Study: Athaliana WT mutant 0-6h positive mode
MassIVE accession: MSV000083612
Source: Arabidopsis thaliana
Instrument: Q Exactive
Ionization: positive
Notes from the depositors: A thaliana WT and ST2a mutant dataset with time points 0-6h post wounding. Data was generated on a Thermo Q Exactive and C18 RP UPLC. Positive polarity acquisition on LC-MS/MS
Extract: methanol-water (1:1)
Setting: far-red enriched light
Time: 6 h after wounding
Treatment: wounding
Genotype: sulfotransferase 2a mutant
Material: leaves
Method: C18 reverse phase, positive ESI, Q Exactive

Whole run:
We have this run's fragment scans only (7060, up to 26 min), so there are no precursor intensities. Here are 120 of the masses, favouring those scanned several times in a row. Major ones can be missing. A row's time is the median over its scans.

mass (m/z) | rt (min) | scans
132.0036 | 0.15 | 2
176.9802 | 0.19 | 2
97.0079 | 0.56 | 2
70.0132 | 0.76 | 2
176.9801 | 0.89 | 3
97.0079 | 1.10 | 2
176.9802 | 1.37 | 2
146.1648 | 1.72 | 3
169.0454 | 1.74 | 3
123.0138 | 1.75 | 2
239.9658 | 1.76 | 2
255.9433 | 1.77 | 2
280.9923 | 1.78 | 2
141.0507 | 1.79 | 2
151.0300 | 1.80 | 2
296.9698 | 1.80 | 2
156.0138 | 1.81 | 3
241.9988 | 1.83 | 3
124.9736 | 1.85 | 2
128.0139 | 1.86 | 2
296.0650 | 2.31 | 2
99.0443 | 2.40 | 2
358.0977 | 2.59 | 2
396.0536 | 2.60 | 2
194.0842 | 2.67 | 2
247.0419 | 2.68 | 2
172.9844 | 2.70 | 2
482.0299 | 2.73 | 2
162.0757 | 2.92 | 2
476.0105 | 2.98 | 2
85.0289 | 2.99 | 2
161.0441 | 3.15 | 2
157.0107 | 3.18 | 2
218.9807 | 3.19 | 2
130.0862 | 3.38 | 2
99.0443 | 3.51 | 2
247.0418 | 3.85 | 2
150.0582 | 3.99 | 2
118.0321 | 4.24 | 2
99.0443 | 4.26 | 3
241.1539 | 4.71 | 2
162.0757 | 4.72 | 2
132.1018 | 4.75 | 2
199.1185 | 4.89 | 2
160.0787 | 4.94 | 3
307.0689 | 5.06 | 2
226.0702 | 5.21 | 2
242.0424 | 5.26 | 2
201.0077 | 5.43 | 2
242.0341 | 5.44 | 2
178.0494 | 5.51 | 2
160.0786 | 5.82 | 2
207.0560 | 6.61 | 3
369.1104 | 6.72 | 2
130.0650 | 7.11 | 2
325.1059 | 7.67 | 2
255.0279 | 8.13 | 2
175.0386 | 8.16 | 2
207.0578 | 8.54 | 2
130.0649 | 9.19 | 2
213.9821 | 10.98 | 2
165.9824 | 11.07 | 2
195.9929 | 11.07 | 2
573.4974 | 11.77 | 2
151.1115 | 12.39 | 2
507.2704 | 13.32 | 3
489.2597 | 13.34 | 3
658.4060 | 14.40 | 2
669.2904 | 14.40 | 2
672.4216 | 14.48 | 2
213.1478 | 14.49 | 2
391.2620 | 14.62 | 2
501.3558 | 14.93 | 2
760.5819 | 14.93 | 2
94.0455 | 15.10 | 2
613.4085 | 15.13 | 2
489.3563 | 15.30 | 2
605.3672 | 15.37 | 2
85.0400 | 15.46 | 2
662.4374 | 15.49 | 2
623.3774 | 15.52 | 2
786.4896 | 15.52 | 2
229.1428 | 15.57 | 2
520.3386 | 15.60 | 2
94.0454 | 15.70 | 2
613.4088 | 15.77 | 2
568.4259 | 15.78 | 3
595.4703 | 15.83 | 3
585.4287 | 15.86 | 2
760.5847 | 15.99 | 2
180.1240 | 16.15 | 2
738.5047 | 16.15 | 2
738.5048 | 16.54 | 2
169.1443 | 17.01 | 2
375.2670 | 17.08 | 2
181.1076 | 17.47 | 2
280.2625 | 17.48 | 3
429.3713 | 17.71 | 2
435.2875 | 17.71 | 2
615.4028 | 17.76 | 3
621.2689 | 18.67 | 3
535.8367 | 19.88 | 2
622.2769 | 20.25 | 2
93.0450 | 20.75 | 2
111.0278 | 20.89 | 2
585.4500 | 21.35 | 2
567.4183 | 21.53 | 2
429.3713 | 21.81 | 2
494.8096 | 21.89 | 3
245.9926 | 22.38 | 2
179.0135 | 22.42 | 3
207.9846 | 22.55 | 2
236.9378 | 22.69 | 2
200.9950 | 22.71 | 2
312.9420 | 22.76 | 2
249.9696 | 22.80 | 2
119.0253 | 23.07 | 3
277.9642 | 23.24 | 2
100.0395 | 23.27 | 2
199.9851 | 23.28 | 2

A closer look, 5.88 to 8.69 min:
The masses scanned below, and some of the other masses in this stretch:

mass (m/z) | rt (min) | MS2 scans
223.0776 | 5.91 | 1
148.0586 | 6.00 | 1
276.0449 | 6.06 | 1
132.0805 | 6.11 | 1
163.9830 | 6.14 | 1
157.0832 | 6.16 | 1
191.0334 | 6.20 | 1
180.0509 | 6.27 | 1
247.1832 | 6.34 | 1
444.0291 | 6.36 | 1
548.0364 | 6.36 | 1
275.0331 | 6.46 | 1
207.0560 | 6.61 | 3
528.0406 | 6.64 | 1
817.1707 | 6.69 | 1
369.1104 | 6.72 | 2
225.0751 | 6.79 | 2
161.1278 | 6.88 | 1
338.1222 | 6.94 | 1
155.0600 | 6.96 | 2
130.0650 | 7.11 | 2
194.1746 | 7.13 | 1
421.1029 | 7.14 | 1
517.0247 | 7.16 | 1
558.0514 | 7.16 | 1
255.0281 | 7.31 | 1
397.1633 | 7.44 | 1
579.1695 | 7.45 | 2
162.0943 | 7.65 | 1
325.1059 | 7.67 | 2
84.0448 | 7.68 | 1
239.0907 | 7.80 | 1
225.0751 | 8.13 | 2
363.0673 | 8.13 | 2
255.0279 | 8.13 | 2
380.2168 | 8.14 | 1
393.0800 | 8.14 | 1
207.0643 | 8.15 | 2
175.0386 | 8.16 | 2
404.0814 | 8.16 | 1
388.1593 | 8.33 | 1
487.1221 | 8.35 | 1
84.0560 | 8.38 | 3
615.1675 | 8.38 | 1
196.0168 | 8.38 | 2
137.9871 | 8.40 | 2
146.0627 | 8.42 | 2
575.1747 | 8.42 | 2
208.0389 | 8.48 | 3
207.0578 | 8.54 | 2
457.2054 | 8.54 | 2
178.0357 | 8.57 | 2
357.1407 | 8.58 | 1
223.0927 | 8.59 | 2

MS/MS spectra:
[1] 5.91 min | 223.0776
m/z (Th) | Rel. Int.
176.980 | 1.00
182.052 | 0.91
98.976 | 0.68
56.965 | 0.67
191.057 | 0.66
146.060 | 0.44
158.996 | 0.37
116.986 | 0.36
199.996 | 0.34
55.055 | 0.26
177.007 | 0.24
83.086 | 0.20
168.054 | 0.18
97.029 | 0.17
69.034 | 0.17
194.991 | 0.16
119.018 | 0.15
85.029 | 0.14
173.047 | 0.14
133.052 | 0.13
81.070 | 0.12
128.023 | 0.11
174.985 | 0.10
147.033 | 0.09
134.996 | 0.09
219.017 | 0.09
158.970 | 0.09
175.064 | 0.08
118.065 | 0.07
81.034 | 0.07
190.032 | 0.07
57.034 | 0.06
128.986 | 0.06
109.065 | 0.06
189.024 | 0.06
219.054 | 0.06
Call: Low-mass fragments fit 109.065 C7H9O+, 97.029 C5H5O2+, 85.029 C4H5O2+, 83.086 C6H11+, 81.070 C6H9+, 81.034 C5H5O+, 69.034 C4H5O+, 57.034 C3H5O+, 55.055 C4H7+.

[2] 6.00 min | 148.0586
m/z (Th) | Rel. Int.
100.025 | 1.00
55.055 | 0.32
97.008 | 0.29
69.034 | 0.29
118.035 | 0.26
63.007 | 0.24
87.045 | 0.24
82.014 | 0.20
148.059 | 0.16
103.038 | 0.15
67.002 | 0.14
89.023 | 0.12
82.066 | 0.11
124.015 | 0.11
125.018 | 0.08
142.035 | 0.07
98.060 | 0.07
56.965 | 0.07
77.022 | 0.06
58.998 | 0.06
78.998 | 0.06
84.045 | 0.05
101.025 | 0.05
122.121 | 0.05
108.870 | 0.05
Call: Losses from the precursor: CH3NO to 103.038.

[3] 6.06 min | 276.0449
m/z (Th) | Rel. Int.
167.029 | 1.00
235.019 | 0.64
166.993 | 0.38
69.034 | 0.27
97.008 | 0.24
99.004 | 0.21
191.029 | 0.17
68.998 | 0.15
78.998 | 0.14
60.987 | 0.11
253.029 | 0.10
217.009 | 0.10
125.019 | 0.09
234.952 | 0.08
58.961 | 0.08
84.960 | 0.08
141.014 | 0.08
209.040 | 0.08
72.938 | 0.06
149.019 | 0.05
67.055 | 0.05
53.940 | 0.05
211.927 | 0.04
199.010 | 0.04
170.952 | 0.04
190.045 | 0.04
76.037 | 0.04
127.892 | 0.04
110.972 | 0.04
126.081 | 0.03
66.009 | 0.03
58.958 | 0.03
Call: Low-mass fragments fit 69.034 C4H5O+, 67.055 C5H7+.

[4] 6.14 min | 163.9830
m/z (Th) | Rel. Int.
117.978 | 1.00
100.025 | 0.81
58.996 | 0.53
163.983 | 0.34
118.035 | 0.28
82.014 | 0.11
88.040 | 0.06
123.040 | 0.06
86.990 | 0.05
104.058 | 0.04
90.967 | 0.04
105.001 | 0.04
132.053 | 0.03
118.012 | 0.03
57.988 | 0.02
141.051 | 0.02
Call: [M+H]+ of C4H5NO2S2; a weak lead is Raphanusamic acid, O=C(O)C1CSC(S)=N1 or something close to it. Estimated probability 0.59. Likely class: Carboxylic acids and derivatives.
Ranked candidates for C4H5NO2S2 [M+H]+:
Raphanusamic acid, O=C(O)C1CSC(S)=N1, p=0.27
2-sulfanylidene-1,3-thiazolidine-5-carboxylic acid, O=C(O)C1CNC(=S)S1, p=0.11
not listed, p=0.62
Annotated peaks:
163.983 C4H6NO2S2+ (precursor)
117.978 C3H4NS2+
88.040 C3H6NO2+
86.990 C3H3OS+
58.996 C2H3S+

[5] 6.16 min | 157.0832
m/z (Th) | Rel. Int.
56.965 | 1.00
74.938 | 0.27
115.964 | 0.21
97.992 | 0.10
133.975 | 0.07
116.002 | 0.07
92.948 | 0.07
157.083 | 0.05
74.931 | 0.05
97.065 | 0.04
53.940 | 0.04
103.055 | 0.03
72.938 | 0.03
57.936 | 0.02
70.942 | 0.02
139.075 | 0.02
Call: Ion formula C6H14NaO3+; adduct and structure open. Another ion of the same compound would help confirm this. Much of the strong signal is not assigned to this ion.

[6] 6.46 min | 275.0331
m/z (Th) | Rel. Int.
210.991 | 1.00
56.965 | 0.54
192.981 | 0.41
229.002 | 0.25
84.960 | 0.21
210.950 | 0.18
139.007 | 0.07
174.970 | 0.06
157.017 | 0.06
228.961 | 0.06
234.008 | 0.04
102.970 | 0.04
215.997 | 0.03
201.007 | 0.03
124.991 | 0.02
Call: Probably not a sample metabolite as such: calcium adduct ion, CaC11H11N2O4+. Estimated probability 0.60.

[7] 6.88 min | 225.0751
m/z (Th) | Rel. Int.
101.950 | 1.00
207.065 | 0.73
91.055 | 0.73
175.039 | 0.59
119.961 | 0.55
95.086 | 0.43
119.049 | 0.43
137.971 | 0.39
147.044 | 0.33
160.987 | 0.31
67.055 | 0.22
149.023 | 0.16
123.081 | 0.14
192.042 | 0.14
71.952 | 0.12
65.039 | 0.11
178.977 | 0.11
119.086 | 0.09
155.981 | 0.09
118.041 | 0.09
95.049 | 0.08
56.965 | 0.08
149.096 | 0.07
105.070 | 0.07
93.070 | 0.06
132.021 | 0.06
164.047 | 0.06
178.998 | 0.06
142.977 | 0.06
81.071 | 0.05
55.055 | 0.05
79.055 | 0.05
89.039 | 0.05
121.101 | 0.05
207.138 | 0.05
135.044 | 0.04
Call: Ion formula C11H13O5+; adduct and structure open. Estimated probability 0.99.
Annotated peaks:
207.065 C11H11O4+
192.042 C10H8O4+•
175.039 C10H7O3+
149.023 C8H5O3+
147.044 C9H7O2+
135.044 C8H7O2+
123.081 C8H11O+
119.086 C9H11+
119.049 C8H7O+
105.070 C8H9+
95.086 C7H11+
95.049 C6H7O+
93.070 C7H9+
91.055 C7H7+
89.039 C7H5+
81.071 C6H9+
79.055 C6H7+
67.055 C5H7+
65.039 C5H5+
55.055 C4H7+

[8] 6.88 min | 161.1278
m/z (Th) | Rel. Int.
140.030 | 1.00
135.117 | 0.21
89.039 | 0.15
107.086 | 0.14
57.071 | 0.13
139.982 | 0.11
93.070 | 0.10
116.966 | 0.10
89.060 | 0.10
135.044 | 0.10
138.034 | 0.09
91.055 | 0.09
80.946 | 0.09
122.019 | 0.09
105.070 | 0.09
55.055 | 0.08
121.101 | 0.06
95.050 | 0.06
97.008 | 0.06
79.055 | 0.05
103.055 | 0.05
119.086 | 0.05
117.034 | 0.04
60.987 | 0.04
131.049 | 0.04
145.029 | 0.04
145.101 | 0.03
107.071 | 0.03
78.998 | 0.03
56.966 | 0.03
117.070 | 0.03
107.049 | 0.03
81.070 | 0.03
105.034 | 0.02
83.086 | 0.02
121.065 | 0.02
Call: Low-mass fragments fit 89.060 C4H9O2+, 57.071 C4H9+, 55.055 C4H7+.

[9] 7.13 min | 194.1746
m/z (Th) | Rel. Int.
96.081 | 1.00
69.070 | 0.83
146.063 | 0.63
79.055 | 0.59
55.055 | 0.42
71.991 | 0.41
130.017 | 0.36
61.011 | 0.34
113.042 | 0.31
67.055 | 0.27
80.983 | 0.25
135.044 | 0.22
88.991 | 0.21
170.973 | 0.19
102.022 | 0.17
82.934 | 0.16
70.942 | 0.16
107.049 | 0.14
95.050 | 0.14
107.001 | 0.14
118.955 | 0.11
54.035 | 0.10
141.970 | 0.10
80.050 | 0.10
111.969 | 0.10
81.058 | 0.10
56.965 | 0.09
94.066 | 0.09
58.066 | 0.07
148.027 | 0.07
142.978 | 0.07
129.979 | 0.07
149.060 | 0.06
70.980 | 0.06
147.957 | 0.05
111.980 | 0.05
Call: No confident match or formula.

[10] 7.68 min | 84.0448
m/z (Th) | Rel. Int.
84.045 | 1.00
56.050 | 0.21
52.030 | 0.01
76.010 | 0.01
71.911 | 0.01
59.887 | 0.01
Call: Losses from the precursor: CO to 56.050. Low-mass fragments fit 56.050 C3H6N+.

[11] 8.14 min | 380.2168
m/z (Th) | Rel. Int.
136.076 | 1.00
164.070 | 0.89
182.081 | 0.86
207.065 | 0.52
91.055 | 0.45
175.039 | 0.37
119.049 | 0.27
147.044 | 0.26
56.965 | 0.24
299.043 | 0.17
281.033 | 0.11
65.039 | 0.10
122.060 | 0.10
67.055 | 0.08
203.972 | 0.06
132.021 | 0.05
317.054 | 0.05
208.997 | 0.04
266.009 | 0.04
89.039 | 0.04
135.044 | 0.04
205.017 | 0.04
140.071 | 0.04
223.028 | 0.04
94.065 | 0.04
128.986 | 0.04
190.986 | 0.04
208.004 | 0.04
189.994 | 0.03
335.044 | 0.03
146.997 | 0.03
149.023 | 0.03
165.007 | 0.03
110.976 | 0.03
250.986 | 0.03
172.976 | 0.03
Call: Ion formula probably C19H30N3O5+. Estimated probability 0.53.
Annotated peaks:
207.065 C11H11O4+
182.081 C9H12NO3+
175.039 C10H7O3+
164.070 C9H10NO2+
147.044 C9H7O2+
136.076 C8H10NO+
135.044 C8H7O2+
122.060 C7H8NO+
119.049 C8H7O+
91.055 C7H7+
89.039 C7H5+
67.055 C5H7+
65.039 C5H5+

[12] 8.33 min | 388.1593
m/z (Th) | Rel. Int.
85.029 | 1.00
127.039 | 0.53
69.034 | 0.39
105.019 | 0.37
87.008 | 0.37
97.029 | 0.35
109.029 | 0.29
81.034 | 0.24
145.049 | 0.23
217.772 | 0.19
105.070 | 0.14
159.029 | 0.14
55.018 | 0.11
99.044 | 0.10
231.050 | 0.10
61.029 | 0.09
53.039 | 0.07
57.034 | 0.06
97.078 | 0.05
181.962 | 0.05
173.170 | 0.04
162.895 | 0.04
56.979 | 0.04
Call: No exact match. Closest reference: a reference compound, Cc1cc(OC2OC(COC(=O)CC(=O)O)C(O)C(O)C2O)c(C(C)C)cc1O ([M+NH4]+ 432.1864), shifted by -44.0262 (-C2H4O). 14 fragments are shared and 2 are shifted. That gives C17H22O9 ([M+NH4]+). The scaffold is a hypothesis.
Annotated peaks:
231.050 C9H11O7+
159.029 C6H7O5+
145.049 C6H9O4+
127.039 C6H7O3+
109.029 C6H5O2+
105.070 C8H9+
105.019 C3H5O4+
99.044 C5H7O2+
97.029 C5H5O2+
87.008 C3H3O3+
85.029 C4H5O2+
81.034 C5H5O+
69.034 C4H5O+
61.029 C2H5O2+
57.034 C3H5O+
55.018 C3H3O+
53.039 C4H5+

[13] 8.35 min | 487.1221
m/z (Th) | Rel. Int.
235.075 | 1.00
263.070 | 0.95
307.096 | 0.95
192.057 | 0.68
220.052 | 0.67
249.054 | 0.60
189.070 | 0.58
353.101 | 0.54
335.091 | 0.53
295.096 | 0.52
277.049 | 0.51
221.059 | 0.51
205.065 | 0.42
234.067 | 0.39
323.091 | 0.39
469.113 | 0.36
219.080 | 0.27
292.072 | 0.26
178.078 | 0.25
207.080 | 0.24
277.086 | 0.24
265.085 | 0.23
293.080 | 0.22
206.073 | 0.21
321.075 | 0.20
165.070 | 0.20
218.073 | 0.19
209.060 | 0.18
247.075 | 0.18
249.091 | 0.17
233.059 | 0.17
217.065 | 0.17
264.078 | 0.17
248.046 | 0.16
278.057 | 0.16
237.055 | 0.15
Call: Ion formula C24H23O11+; adduct and structure open. Estimated probability 0.93.
Annotated peaks:
469.113 C24H21O10+
353.101 C20H17O6+
335.091 C20H15O5+
323.091 C19H15O5+
307.096 C19H15O4+
295.096 C18H15O4+
278.057 C17H10O4+•
277.086 C18H13O3+
277.049 C17H9O4+
264.078 C17H12O3+•
263.070 C17H11O3+
249.091 C17H13O2+
249.054 C16H9O3+
247.075 C17H11O2+
237.055 C15H9O3+
235.075 C16H11O2+
234.067 C16H10O2+•
233.059 C16H9O2+
221.059 C15H9O2+
220.052 C15H8O2+•
218.073 C16H10O+•
217.065 C16H9O+
209.060 C14H9O2+
207.080 C15H11O+
206.073 C15H10O+•
205.065 C15H9O+
192.057 C14H8O+•
189.070 C15H9+
178.078 C14H10+•
165.070 C13H9+

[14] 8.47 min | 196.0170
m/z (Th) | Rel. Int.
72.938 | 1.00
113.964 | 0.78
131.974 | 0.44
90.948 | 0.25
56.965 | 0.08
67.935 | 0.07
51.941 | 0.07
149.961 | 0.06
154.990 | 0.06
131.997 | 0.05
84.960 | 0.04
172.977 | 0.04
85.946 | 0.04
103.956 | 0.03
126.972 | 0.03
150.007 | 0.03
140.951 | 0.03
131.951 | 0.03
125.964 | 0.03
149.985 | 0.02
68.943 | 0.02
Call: Likely inorganic or metal-containing ion. Estimated probability 0.80.

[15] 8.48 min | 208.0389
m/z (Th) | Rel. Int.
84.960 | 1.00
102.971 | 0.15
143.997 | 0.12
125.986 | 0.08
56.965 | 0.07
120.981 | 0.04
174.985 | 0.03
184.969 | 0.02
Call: Likely inorganic or metal-containing ion. Estimated probability 0.80.

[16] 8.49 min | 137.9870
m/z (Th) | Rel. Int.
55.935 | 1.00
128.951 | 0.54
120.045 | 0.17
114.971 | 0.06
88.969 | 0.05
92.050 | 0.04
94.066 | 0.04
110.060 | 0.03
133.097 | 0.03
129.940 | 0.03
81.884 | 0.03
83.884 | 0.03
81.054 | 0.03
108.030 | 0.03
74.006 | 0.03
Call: Likely inorganic or metal-containing ion. Estimated probability 0.80.

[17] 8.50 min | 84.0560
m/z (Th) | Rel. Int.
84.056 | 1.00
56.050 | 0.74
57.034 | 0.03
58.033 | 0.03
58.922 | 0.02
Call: C3H6N3+; most likely C3H5N3 as [M+H]+. No structure assigned.

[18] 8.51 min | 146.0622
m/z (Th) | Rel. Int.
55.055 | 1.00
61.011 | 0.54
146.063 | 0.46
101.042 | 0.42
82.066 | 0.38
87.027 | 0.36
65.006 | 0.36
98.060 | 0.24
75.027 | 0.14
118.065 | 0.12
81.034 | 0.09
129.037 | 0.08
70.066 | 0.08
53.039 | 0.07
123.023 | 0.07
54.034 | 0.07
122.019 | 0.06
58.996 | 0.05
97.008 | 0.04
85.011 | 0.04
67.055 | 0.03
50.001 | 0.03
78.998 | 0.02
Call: C6H12NOS+; most likely C6H11NOS as [M+H]+. No structure assigned. Estimated probability 0.85.
Annotated peaks:
146.063 C6H12NOS+ (precursor)
129.037 C6H9OS+
101.042 C5H9S+
98.060 C5H8NO+
87.027 C4H7S+
82.066 C5H8N+
81.034 C5H5O+
75.027 C3H7S+
70.066 C4H8N+
65.006 CH5OS+
61.011 C2H5S+
58.996 C2H3S+
55.055 C4H7+
54.034 C3H4N+
53.039 C4H5+

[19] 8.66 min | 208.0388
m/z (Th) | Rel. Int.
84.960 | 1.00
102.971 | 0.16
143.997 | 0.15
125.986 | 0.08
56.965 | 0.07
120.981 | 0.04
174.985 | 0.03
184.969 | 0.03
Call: Likely inorganic or metal-containing ion. Estimated probability 0.80.

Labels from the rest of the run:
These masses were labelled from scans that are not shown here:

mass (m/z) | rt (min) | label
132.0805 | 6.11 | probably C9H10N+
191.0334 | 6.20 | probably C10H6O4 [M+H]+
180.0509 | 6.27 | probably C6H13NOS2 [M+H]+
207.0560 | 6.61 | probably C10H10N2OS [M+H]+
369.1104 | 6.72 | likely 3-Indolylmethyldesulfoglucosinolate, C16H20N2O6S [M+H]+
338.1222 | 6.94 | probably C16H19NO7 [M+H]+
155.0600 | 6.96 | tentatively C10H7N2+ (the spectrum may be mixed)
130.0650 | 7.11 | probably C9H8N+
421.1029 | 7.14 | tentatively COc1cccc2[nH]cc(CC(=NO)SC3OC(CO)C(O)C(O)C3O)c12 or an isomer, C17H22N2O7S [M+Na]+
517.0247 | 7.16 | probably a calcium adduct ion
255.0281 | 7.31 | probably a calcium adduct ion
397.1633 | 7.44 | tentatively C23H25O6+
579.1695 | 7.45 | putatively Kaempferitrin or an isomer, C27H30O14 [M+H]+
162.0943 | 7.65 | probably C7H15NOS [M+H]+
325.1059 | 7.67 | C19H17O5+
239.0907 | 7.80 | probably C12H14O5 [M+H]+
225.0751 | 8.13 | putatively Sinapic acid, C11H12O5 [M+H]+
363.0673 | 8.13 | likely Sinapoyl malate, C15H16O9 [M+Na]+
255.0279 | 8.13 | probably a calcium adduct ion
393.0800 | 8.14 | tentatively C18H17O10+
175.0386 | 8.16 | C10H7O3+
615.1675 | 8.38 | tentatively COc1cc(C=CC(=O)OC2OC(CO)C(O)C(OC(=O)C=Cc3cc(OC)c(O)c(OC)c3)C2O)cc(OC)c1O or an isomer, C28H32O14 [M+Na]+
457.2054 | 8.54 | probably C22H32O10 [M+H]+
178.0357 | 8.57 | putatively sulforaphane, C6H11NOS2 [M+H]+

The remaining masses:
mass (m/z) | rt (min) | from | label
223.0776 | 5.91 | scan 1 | no label
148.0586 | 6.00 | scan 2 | no label
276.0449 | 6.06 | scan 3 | no label
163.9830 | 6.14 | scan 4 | tentatively Raphanusamic acid or an isomer, C4H5NO2S2 [M+H]+
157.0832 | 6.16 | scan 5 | probably C6H14NaO3+ (the spectrum may be mixed)
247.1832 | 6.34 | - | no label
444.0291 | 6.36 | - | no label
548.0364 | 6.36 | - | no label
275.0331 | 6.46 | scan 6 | probably a calcium adduct ion
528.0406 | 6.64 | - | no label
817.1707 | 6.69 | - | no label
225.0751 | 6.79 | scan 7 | C11H13O5+
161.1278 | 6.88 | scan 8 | no label
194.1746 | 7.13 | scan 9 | no label
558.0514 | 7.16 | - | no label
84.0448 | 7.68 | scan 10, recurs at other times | no label (perhaps background, or a peak's tail)
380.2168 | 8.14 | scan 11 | tentatively C19H30N3O5+
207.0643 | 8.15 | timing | probably [M+H-H2O]+ of the molecule that gives 225.0751 (putatively Sinapic acid)
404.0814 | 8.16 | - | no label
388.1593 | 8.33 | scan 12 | probably C17H22O9 [M+NH4]+
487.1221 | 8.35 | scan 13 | C24H23O11+
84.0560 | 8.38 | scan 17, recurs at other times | probably C3H5N3 [M+H]+ (perhaps background, or a peak's tail)
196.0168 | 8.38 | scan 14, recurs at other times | probably an inorganic or metal-containing ion (perhaps background, or a peak's tail)
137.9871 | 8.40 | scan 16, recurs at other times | probably an inorganic or metal-containing ion (perhaps background, or a peak's tail)
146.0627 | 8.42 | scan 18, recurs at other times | probably C6H11NOS [M+H]+ (perhaps background, or a peak's tail)
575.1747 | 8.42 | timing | probably [M+H-H2O]+ of the molecule that gives 615.1675 (C28H32O14)
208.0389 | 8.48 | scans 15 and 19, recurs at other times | probably an inorganic or metal-containing ion (perhaps background, or a peak's tail)
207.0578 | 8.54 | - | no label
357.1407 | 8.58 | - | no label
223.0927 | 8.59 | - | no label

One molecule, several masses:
- At 8.13 min, 2 masses probably come from one molecule, putatively Sinapic acid (C11H12O5): 225.0751 [M+H]+ and 207.0643 [M+H-H2O]+.
- At 8.38 min, 2 masses probably come from one molecule, tentatively COc1cc(C=CC(=O)OC2OC(CO)C(O)C(OC(=O)C=Cc3cc(OC)c(O)c(OC)c3)C2O)cc(OC)c1O or an isomer (C28H32O14): 615.1675 [M+Na]+ and 575.1747 [M+H-H2O]+.